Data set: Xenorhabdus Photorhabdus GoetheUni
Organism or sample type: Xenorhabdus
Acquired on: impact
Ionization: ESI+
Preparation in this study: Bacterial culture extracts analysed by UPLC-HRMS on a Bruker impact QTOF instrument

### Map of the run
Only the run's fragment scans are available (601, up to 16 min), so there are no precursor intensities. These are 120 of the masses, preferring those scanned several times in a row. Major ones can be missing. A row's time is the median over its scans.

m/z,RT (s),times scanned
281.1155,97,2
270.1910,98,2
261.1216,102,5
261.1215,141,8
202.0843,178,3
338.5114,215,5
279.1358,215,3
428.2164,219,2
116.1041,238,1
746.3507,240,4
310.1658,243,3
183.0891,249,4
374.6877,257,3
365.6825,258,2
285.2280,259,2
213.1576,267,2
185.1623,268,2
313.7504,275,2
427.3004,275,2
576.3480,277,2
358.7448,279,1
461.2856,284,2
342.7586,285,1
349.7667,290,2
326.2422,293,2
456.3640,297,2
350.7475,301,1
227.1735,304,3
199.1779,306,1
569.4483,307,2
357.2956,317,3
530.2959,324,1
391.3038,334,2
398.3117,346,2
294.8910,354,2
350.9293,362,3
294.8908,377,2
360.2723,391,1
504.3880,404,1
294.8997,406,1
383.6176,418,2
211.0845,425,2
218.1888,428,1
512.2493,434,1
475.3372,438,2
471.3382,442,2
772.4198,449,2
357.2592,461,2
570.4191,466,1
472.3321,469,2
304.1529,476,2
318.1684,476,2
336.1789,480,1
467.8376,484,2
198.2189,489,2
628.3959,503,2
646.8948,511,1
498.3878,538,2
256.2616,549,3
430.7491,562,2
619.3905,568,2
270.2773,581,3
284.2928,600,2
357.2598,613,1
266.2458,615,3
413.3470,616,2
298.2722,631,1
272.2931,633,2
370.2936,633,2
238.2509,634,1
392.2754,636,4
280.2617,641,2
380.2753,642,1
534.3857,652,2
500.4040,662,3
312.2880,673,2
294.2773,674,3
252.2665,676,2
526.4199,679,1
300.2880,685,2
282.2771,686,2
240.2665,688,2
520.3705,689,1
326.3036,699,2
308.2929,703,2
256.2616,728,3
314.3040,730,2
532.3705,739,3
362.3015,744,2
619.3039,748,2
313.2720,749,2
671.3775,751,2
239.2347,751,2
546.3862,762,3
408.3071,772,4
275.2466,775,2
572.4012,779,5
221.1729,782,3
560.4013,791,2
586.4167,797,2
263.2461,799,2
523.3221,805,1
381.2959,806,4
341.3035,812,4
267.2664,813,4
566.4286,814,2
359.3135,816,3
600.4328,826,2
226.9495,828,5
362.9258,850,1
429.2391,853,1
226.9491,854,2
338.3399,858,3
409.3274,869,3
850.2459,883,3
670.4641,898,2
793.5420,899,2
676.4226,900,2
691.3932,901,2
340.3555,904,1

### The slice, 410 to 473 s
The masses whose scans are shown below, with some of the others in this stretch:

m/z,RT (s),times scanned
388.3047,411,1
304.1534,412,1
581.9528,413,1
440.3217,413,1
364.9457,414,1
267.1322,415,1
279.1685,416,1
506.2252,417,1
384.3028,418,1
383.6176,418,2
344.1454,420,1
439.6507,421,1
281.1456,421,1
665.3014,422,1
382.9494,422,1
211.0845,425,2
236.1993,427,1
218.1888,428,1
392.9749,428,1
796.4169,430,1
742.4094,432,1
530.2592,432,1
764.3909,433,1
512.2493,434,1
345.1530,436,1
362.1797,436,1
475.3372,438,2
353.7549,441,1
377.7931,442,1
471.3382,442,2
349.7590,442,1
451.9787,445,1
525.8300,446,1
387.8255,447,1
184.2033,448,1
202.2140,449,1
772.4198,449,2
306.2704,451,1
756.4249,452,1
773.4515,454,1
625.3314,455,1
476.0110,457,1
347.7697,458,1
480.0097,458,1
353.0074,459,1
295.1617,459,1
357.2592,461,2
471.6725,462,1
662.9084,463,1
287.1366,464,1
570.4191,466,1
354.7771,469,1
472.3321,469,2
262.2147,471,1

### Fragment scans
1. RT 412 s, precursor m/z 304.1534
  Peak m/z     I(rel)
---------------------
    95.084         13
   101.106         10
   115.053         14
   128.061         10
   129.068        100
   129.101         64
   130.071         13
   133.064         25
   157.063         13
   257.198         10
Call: By mass alone: 101.106 C5H13N2+. No formula scored well. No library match.

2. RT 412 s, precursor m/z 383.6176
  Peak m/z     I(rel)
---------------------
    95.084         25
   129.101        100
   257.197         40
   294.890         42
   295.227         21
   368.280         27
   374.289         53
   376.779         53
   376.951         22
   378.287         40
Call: No formula scored well. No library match.

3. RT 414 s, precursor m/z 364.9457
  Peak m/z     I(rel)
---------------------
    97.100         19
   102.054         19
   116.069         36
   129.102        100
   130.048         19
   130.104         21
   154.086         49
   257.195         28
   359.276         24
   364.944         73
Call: By mass alone: 116.069 C5H10NO2+, 102.054 C4H8NO2+, 97.100 C7H13+. No formula scored well. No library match.

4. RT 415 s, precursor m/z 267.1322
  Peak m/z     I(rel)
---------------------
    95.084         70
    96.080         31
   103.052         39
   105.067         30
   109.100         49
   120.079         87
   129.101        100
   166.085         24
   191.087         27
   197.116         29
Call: Ranked ion formulas (unconfirmed): C13H19N2O4+, score 0.27. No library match.

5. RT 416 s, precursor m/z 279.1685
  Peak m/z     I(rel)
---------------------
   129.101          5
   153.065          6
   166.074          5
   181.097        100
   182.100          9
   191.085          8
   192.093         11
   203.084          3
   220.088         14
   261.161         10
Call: Ranked ion formulas (unconfirmed): C15H23N2O3+, score 0.80. Top candidate: [M+H]+ of C15H22N2O3. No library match.

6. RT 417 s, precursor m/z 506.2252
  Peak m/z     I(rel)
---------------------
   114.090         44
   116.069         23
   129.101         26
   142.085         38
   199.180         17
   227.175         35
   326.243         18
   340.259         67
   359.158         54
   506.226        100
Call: Ion C26H33N3NaO6+, likely [M+Na]+ of C26H33N3O6; structure open. This ion alone may not settle the call.

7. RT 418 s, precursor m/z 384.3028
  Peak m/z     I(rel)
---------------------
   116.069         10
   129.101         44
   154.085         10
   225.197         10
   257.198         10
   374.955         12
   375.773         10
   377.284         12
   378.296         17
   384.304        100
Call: By mass alone: 116.069 C5H10NO2+. No formula scored well. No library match.

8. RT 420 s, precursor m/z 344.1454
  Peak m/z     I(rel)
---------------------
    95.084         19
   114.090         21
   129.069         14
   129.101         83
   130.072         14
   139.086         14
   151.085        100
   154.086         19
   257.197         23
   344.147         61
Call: No formula scored well. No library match.

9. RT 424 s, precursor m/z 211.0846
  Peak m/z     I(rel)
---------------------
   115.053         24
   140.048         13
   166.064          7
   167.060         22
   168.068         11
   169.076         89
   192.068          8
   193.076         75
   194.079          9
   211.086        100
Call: [M+H]+ of C13H10N2O. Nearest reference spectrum 1-acetyl beta carboline, CC(=O)c1nccc2c1[nH]c1ccccc12; the fit is partial, so an isomer is as likely.

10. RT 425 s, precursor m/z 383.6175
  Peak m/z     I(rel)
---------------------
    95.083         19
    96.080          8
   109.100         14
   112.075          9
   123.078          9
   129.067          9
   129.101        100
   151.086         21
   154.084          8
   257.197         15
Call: No formula scored well. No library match.

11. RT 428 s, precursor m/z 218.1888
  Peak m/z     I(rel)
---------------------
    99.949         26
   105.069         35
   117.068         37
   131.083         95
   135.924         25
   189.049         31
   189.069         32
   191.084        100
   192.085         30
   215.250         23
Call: Assigned product ions: 131.083 C10H11+, 117.068 C9H9+, 105.069 C8H9+. Ion formula probably C15H24N+. Much of the strong signal is not assigned to this ion.

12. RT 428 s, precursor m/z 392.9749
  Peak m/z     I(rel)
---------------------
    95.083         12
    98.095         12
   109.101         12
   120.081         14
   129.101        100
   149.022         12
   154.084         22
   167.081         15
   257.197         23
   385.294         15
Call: By mass alone: 109.101 C8H13+, 98.095 C6H12N+. No formula scored well. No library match.

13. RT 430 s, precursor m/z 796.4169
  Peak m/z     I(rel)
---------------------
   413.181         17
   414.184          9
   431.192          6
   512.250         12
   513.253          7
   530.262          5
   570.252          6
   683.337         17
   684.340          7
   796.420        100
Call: Ion formula probably C38H59N7NaO10+. This ion alone may not settle the call.

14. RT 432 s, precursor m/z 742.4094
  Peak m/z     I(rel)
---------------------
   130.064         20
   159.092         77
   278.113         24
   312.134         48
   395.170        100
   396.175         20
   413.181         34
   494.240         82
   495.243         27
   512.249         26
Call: No formula scored well. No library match.

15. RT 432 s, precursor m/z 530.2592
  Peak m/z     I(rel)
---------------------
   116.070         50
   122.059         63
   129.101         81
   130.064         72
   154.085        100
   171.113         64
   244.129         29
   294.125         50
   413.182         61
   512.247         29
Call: Losses from the precursor: H2O to 512.247. By mass alone: 116.070 C5H10NO2+. No formula scored well. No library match.

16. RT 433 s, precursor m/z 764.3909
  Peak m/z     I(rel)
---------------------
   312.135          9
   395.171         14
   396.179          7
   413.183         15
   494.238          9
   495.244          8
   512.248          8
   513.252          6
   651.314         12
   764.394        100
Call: No formula scored well. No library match.

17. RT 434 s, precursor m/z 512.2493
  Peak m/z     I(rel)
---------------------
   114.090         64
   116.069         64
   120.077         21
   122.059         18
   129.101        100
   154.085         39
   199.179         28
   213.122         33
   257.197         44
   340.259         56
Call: By mass alone: 116.069 C5H10NO2+. No formula scored well. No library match.

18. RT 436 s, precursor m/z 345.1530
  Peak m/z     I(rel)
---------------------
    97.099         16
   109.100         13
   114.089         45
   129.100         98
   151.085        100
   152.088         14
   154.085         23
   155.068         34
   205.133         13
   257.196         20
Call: By mass alone: 97.099 C7H13+. Ranked ion formulas (unconfirmed): C17H21N4O4+, score 0.25. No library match.

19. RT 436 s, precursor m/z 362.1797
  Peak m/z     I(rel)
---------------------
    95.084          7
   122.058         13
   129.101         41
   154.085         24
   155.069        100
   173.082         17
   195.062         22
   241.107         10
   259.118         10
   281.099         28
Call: Ion formula probably C16H28NO8+. This ion alone may not settle the call.

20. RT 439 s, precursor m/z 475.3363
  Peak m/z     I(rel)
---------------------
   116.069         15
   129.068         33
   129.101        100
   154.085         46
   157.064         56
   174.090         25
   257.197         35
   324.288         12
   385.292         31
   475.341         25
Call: By mass alone: 116.069 C5H10NO2+. Ranked ion formulas (unconfirmed): C24H47N2O7+, score 0.13. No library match.

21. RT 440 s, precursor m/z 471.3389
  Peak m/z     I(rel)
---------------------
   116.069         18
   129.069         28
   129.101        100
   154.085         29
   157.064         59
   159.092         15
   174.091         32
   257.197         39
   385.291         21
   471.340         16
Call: By mass alone: 116.069 C5H10NO2+. No formula scored well. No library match.

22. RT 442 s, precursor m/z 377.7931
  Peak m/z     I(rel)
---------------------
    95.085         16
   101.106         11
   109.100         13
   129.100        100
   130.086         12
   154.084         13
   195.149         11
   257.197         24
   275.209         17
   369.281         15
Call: By mass alone: 101.106 C5H13N2+, 95.085 C7H11+. No formula scored well. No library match.

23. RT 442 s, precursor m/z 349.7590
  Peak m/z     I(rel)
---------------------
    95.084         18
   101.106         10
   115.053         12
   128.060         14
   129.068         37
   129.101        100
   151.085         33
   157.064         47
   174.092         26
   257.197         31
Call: By mass alone: 101.106 C5H13N2+. No formula scored well. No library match.

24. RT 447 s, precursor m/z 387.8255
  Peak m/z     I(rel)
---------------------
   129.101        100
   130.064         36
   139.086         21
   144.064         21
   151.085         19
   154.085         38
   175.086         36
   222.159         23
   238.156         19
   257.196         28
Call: No formula scored well. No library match.

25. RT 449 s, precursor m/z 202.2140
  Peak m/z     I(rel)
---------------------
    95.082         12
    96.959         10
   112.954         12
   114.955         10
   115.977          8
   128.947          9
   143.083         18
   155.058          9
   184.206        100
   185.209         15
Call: Ion formula probably C12H28NO+.

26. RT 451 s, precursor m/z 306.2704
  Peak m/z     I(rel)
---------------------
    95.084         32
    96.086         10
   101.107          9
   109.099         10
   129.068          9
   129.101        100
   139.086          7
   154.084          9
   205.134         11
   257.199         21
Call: By mass alone: 101.107 C5H13N2+. No formula scored well. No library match.

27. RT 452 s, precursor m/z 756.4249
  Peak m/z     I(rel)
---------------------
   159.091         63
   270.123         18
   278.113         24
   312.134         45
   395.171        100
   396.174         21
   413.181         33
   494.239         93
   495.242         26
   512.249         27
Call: Ion C38H58N7O9+, likely [M+H]+ of C38H57N7O9; structure open.

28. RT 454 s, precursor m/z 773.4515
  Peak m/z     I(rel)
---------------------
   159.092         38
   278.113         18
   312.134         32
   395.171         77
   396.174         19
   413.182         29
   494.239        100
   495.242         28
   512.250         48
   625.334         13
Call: Elutes with scan 27, and together they fit one molecule, C38H57N7O9, as [M+H]+ there and [M+NH4]+ here. The ion is then C38H61N8O9+.

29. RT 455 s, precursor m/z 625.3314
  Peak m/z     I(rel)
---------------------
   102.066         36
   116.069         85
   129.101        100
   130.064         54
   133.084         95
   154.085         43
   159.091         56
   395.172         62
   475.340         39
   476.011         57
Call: By mass alone: 130.064 C9H8N+, 116.069 C5H10NO2+. No formula scored well. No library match.

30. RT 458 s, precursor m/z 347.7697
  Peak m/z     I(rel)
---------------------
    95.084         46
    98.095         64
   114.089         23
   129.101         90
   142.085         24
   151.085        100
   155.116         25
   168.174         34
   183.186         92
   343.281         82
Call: By mass alone: 98.095 C6H12N+. No formula scored well. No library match.

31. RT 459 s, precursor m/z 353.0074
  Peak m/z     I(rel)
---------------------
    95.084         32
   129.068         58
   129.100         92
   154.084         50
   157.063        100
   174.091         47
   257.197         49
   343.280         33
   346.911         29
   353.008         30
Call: No formula scored well. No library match.

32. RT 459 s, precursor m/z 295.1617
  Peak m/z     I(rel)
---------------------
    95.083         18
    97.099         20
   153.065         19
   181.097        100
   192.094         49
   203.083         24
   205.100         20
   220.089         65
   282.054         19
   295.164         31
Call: Ion formula probably C15H23N2O4+. The call may need more than this one scan.

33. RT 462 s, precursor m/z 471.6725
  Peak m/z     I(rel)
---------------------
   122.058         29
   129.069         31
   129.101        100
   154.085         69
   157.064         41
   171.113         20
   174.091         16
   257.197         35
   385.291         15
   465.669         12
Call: No formula scored well. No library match.

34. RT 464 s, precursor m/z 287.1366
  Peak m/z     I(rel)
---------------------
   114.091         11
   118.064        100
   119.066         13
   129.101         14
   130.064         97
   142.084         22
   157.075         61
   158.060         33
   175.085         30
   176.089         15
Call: Ranked ion formulas (unconfirmed): C16H19N2O3+, score 0.67. Top candidate: [M+H]+ of C16H18N2O3. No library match.

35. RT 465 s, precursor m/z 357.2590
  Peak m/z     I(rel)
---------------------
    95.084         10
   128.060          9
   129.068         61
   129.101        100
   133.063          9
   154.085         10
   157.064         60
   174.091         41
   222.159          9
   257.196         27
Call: No formula scored well. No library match.

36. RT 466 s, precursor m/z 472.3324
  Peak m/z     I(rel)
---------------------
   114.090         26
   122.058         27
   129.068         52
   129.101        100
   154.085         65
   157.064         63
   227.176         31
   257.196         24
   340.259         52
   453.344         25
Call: No formula scored well. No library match.

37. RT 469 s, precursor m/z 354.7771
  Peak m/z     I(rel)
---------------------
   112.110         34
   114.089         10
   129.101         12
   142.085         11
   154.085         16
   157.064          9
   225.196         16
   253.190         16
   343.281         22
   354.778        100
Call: By mass alone: 112.110 C7H14N+. No formula scored well. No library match.

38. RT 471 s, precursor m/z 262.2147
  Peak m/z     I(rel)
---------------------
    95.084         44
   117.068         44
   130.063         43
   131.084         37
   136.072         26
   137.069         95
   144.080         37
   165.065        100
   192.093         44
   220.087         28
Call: No formula scored well. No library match.

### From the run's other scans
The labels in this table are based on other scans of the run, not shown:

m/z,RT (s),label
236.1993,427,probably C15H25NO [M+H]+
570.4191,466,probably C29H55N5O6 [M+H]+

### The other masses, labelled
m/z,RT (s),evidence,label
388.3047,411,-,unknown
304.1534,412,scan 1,unknown
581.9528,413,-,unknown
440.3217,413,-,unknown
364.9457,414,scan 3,unknown
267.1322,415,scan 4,unknown
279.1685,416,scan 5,unknown
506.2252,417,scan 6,probably C26H33N3O6 [M+Na]+
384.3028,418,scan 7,unknown
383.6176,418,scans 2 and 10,unknown
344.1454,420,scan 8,unknown
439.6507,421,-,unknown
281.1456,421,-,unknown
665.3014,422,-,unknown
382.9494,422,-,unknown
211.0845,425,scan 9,"tentatively 1-acetyl beta carboline or an isomer, C13H10N2O [M+H]+"
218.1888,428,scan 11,tentatively C15H24N+ (the spectrum may be mixed)
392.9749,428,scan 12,unknown
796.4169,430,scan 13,tentatively C38H59N7NaO10+
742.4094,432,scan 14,unknown
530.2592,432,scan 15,unknown
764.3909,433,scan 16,unknown
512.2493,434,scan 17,unknown
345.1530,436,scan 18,unknown
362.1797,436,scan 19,tentatively C16H28NO8+
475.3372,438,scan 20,unknown
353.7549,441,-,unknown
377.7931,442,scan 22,unknown
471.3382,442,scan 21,unknown
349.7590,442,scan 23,unknown
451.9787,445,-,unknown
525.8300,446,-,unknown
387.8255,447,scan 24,unknown
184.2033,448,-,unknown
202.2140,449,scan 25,tentatively C12H28NO+
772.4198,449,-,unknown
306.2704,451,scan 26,unknown
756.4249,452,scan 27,probably C38H57N7O9 [M+H]+
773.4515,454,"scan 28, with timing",probably [M+NH4]+ of the molecule that gives 756.4249 (C38H57N7O9)
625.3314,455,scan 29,unknown
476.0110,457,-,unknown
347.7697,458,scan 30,unknown
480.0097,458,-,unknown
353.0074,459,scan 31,unknown
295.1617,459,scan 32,tentatively C15H23N2O4+
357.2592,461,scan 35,unknown
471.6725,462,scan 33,unknown
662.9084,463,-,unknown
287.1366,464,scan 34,unknown
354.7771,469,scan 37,unknown
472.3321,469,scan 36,unknown
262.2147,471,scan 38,unknown

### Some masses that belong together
- At 452 s, 2 masses probably come from one molecule, C38H57N7O9: 756.4249 [M+H]+ and 773.4515 [M+NH4]+.